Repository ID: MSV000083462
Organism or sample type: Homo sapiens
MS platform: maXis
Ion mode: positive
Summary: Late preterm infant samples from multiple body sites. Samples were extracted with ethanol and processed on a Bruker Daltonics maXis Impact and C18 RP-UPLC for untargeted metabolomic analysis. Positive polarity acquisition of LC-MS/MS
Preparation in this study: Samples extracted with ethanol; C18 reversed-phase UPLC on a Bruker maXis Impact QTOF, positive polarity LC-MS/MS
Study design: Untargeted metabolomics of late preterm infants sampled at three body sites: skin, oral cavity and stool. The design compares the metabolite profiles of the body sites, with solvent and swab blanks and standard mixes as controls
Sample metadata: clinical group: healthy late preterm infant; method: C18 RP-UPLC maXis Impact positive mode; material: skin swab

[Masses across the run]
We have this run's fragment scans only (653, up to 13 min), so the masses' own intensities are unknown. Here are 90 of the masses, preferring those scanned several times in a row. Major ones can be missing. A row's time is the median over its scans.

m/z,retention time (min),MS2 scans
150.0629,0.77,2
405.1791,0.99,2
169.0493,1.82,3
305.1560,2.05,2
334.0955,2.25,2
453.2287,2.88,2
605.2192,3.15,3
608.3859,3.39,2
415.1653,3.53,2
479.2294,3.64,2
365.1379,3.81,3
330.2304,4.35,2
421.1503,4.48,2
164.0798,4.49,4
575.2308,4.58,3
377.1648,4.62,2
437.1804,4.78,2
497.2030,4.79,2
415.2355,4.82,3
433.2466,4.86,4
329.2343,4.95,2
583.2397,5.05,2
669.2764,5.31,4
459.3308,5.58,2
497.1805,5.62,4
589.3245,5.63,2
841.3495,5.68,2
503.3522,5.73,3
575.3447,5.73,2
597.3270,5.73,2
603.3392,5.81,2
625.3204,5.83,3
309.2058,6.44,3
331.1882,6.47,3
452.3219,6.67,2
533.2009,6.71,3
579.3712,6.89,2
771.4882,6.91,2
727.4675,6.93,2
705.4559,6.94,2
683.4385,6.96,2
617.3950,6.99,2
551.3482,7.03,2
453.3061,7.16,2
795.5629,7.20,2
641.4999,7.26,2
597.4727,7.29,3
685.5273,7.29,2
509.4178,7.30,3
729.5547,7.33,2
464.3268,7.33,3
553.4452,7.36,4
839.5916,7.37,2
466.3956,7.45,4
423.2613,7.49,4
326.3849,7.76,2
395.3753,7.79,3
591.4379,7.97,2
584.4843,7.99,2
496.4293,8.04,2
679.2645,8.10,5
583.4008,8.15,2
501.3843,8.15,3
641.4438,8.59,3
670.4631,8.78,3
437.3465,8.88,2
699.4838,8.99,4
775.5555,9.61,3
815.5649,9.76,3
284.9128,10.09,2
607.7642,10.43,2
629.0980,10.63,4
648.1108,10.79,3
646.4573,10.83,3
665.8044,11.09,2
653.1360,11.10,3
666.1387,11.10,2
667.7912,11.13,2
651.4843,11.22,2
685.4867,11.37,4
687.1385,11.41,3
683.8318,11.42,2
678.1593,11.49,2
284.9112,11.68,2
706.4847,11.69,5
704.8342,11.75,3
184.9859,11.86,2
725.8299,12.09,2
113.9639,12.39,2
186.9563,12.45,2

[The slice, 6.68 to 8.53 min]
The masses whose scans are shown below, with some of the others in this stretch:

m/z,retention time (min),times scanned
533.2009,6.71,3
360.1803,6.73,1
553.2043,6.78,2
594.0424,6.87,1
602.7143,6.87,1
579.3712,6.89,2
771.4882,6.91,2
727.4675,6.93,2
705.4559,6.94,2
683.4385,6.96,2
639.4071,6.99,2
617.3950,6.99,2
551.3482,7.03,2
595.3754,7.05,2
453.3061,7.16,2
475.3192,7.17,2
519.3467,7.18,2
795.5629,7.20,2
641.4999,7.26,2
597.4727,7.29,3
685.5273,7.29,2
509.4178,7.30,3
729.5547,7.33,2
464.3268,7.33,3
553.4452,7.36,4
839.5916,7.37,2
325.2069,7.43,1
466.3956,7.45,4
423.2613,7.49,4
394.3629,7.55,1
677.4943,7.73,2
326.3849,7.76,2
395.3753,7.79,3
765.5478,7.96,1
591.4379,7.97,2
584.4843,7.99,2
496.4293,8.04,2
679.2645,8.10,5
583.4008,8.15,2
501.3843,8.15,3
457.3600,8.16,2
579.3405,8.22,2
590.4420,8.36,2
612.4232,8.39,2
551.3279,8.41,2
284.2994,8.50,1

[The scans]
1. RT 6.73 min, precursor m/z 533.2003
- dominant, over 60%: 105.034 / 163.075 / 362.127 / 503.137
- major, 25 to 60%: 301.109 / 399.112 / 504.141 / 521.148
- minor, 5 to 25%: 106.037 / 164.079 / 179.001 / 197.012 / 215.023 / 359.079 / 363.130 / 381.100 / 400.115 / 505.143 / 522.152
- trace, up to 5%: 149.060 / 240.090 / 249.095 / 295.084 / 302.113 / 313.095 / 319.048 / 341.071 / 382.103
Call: Ion formula probably C26H26FN8O4+. This spectrum alone may not be enough to confirm it. Estimated probability 0.64.
Structure candidates for C26H25FN8O4 [M+H]+, most likely first:
  C#CCN(Cc1cc2c(=O)[nH]c(C)nc2cc1C)c1ccc(C(=O)NC(CCc2nn[nH]n2)C(=O)O)c(F)c1: 43%
  none of these: 57%

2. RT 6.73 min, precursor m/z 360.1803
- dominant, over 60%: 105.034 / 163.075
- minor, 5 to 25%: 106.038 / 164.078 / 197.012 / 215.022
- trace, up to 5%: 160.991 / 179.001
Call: [M+NH4]+ of C20H22O5; best candidate, uncertain: Di(propylene glycol) dibenzoate, CC(COCC(C)OC(=O)c1ccccc1)OC(=O)c1ccccc1. Estimated probability 0.62. Likely class: Benzene and substituted derivatives.
Structure candidates for C20H22O5 [M+NH4]+, most likely first:
  Di(propylene glycol) dibenzoate, CC(COCC(C)OC(=O)c1ccccc1)OC(=O)c1ccccc1: 62%
  2-(2-benzoyloxypropoxy)propyl benzoate, CC(COC(=O)c1ccccc1)OCC(C)OC(=O)c1ccccc1: 14%
  2-(1-benzoyloxypropan-2-yloxy)propyl benzoate, CC(COC(=O)c1ccccc1)OC(C)COC(=O)c1ccccc1: 6%
  3-(3-benzoyloxypropoxy)propyl benzoate, O=C(OCCCOCCCOC(=O)c1ccccc1)c1ccccc1: 4%
  none of these: 14%
Peak assignments:
  105.034 C7H5O+
  163.075 C10H11O2+

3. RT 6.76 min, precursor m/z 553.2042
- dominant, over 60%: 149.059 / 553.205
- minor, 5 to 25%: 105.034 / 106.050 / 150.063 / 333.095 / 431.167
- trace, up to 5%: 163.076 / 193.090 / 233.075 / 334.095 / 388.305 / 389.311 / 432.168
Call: Ion C28H34NaO10+, likely [M+Na]+ of C28H34O10; structure open. A better scan would help confirm this. Estimated probability 0.70.
Structure candidates for C28H34O10 [M+Na]+, most likely first:
  bis[2-(2-benzoyloxyethoxy)ethyl] hexanedioate, O=C(CCCCC(=O)OCCOCCOC(=O)c1ccccc1)OCCOCCOC(=O)c1ccccc1: 26%
  none of these: 74%
Peak assignments:
  105.034 C7H5O+
  163.076 C10H11O2+
  553.205 C28H34NaO10+ (precursor)

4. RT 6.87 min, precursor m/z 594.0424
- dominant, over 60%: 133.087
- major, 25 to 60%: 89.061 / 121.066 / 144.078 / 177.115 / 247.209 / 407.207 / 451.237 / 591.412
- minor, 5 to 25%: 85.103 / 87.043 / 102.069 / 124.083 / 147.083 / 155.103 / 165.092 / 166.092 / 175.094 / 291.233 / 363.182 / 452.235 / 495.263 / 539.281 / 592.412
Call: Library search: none. No formula scored well. Fragments with one fitting formula: 89.061 C4H9O2+, 87.043 C4H7O2+, 85.103 C6H13+.

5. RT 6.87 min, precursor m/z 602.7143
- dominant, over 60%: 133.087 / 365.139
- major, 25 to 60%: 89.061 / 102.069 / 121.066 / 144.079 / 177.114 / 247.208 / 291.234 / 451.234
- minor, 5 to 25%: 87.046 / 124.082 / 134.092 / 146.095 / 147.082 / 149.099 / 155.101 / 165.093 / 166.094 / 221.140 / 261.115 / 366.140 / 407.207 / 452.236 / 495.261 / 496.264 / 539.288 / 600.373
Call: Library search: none. No formula scored well. Fragments with one fitting formula: 89.061 C4H9O2+, 87.046 C4H7O2+.

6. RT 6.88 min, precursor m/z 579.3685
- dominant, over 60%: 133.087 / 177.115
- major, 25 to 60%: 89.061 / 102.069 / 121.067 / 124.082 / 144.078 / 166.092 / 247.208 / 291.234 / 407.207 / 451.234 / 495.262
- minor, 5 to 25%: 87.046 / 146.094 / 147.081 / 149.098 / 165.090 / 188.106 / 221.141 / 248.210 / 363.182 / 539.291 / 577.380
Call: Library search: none. No formula scored well. Fragments with one fitting formula: 89.061 C4H9O2+, 87.046 C4H7O2+.

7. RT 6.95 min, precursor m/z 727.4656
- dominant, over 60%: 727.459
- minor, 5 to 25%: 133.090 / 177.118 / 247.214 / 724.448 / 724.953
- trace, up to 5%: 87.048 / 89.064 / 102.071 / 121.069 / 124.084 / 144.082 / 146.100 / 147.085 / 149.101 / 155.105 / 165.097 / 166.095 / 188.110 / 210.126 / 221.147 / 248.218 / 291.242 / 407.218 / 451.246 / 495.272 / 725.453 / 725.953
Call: Ion formula probably C37H68NaO12+. This ion alone may not settle the call.

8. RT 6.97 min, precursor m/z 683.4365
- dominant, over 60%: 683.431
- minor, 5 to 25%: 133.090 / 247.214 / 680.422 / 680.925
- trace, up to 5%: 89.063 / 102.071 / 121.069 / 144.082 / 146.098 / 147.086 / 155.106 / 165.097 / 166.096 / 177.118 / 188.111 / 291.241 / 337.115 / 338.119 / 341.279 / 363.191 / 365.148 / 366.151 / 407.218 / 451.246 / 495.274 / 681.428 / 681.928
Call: Ion formula probably C35H64NaO11+. A better scan would help confirm this.

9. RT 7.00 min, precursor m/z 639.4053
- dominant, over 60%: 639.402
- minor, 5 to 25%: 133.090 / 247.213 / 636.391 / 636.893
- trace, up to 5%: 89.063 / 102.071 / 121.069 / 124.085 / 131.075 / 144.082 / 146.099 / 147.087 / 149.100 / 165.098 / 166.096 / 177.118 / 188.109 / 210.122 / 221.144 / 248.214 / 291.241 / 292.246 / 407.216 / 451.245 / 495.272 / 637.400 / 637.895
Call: Ion formula probably C33H60NaO10+. A better scan would help confirm this.

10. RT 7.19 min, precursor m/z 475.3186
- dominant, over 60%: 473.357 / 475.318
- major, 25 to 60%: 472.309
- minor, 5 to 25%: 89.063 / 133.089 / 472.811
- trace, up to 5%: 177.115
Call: Ion formula probably C27H43N2O5+. This spectrum alone may not be enough to confirm it. Some main peaks are unassigned, so the spectrum may be mixed.

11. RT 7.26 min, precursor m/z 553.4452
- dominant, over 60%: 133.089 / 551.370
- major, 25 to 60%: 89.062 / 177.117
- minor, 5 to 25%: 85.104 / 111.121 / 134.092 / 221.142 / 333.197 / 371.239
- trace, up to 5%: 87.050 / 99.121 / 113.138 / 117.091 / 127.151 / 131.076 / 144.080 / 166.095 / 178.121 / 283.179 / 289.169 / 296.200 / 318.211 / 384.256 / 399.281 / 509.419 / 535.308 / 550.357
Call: Ion formula probably C28H61N2O8+. This ion alone may not settle the call.

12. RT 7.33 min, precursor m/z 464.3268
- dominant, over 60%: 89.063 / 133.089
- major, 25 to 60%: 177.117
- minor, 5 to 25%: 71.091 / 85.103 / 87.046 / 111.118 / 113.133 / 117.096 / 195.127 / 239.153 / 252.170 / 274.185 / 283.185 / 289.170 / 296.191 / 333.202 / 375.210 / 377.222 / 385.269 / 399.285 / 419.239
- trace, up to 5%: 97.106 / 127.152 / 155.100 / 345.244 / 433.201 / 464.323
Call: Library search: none. No formula scored well. Fragments with one fitting formula: 113.133 C8H17+, 111.118 C8H15+, 87.046 C4H7O2+.

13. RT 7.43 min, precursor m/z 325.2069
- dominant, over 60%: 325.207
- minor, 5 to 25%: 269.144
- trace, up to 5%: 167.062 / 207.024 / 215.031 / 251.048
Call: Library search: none. Formula candidates: C21H26FN2+ 0.14. Precursor loses C4H8 to 269.144.

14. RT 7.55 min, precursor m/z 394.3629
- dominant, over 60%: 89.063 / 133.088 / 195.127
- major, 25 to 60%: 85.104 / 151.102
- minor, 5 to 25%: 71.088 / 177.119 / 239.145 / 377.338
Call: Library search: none. No formula scored well. Precursor loses NH3 to 377.338. Fragments with one fitting formula: 71.088 C5H11+.

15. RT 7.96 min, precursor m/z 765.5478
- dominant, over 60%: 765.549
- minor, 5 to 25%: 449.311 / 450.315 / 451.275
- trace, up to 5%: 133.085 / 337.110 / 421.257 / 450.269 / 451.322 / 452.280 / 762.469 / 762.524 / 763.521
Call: Ion formula probably C42H79NaO8P+. This ion alone may not settle the call.

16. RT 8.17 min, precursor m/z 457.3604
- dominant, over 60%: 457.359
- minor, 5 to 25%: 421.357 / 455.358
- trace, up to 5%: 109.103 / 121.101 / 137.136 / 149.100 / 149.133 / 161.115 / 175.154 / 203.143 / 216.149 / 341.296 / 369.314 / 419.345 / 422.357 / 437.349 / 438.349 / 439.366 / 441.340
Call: Ion formula probably C30H47O3+. The selected precursor is its M+2 isotope peak. Estimated probability 0.64.

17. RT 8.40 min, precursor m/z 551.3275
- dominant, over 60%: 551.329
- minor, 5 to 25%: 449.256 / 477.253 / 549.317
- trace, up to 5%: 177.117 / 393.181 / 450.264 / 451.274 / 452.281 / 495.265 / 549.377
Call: Ion formula probably C33H44FN2O4+. A better scan would help confirm this. Estimated probability 0.73.
Structure candidates for C33H43FN2O4 [M+H]+, most likely first:
  Cc1nc2c(cc(C3CCC(C)(C)CC3)n2C)c(-c2cc(F)c3c(c2C)CCCO3)c1C(OC(C)(C)C)C(=O)O: 27%
  none of these: 73%
Peak assignments:
  393.181 C23H25N2O4+
  452.281 C28H38NO4+ (C5H6FN lost)
  477.253 C29H34FN2O3+ (C4H10O lost)
  495.265 C29H36FN2O4+ (C4H8 lost)
  551.329 C33H44FN2O4+ (precursor)

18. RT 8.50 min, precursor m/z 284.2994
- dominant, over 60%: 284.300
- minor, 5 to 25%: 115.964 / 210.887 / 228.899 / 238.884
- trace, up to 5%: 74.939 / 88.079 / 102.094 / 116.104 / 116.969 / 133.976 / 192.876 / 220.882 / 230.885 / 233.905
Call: Likely inorganic or metal-containing ion. A better scan would help confirm this. Estimated probability 0.78.

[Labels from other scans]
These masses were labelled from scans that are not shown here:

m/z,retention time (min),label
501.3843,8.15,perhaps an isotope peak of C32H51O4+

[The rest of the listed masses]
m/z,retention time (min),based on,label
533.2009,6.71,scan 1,tentatively C26H26FN8O4+
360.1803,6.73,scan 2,"tentatively Di(propylene glycol) dibenzoate, C20H22O5 [M+NH4]+, usually a lab contaminant"
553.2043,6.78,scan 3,probably C28H34O10 [M+Na]+
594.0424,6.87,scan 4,unknown
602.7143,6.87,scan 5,unknown
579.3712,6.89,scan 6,unknown
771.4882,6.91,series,"likely a PEG-type polymer or detergent, one of a series with steps of C2H4O"
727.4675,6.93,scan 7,"tentatively C37H68NaO12+, in a PEG-type series, so probably a contaminant"
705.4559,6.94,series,"likely a PEG-type polymer or detergent, one of a series with steps of C2H4O"
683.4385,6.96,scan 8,"tentatively C35H64NaO11+, in a PEG-type series, so probably a contaminant"
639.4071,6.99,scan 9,tentatively C33H60NaO10+
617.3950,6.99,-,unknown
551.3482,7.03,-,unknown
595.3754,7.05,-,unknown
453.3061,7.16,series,"likely a PEG-type polymer or detergent, one of a series with steps of C2H4O"
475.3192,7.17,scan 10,tentatively C27H43N2O5+ (the spectrum may be mixed)
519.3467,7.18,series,"likely a PEG-type polymer or detergent, one of a series with steps of C2H4O"
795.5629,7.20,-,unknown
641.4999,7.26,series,"likely a PEG-type polymer or detergent, one of a series with steps of C2H4O"
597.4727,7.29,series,"likely a PEG-type polymer or detergent, one of a series with steps of C2H4O"
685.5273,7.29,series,"likely a PEG-type polymer or detergent, one of a series with steps of C2H4O"
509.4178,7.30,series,"likely a PEG-type polymer or detergent, one of a series with steps of C2H4O"
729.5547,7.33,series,"likely a PEG-type polymer or detergent, one of a series with steps of C2H4O"
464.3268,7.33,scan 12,unknown
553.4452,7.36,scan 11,tentatively C28H61N2O8+
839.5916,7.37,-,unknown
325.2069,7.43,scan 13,unknown
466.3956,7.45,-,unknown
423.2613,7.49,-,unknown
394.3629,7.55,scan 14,unknown
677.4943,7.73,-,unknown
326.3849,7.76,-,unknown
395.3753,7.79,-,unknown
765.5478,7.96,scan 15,tentatively C42H79NaO8P+
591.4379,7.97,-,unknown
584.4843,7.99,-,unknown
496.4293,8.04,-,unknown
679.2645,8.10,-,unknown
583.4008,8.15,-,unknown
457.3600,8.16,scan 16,perhaps an isotope peak of C30H47O3+
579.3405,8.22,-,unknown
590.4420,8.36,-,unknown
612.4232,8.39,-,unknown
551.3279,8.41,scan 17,tentatively C33H44FN2O4+
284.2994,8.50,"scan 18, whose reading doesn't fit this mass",unknown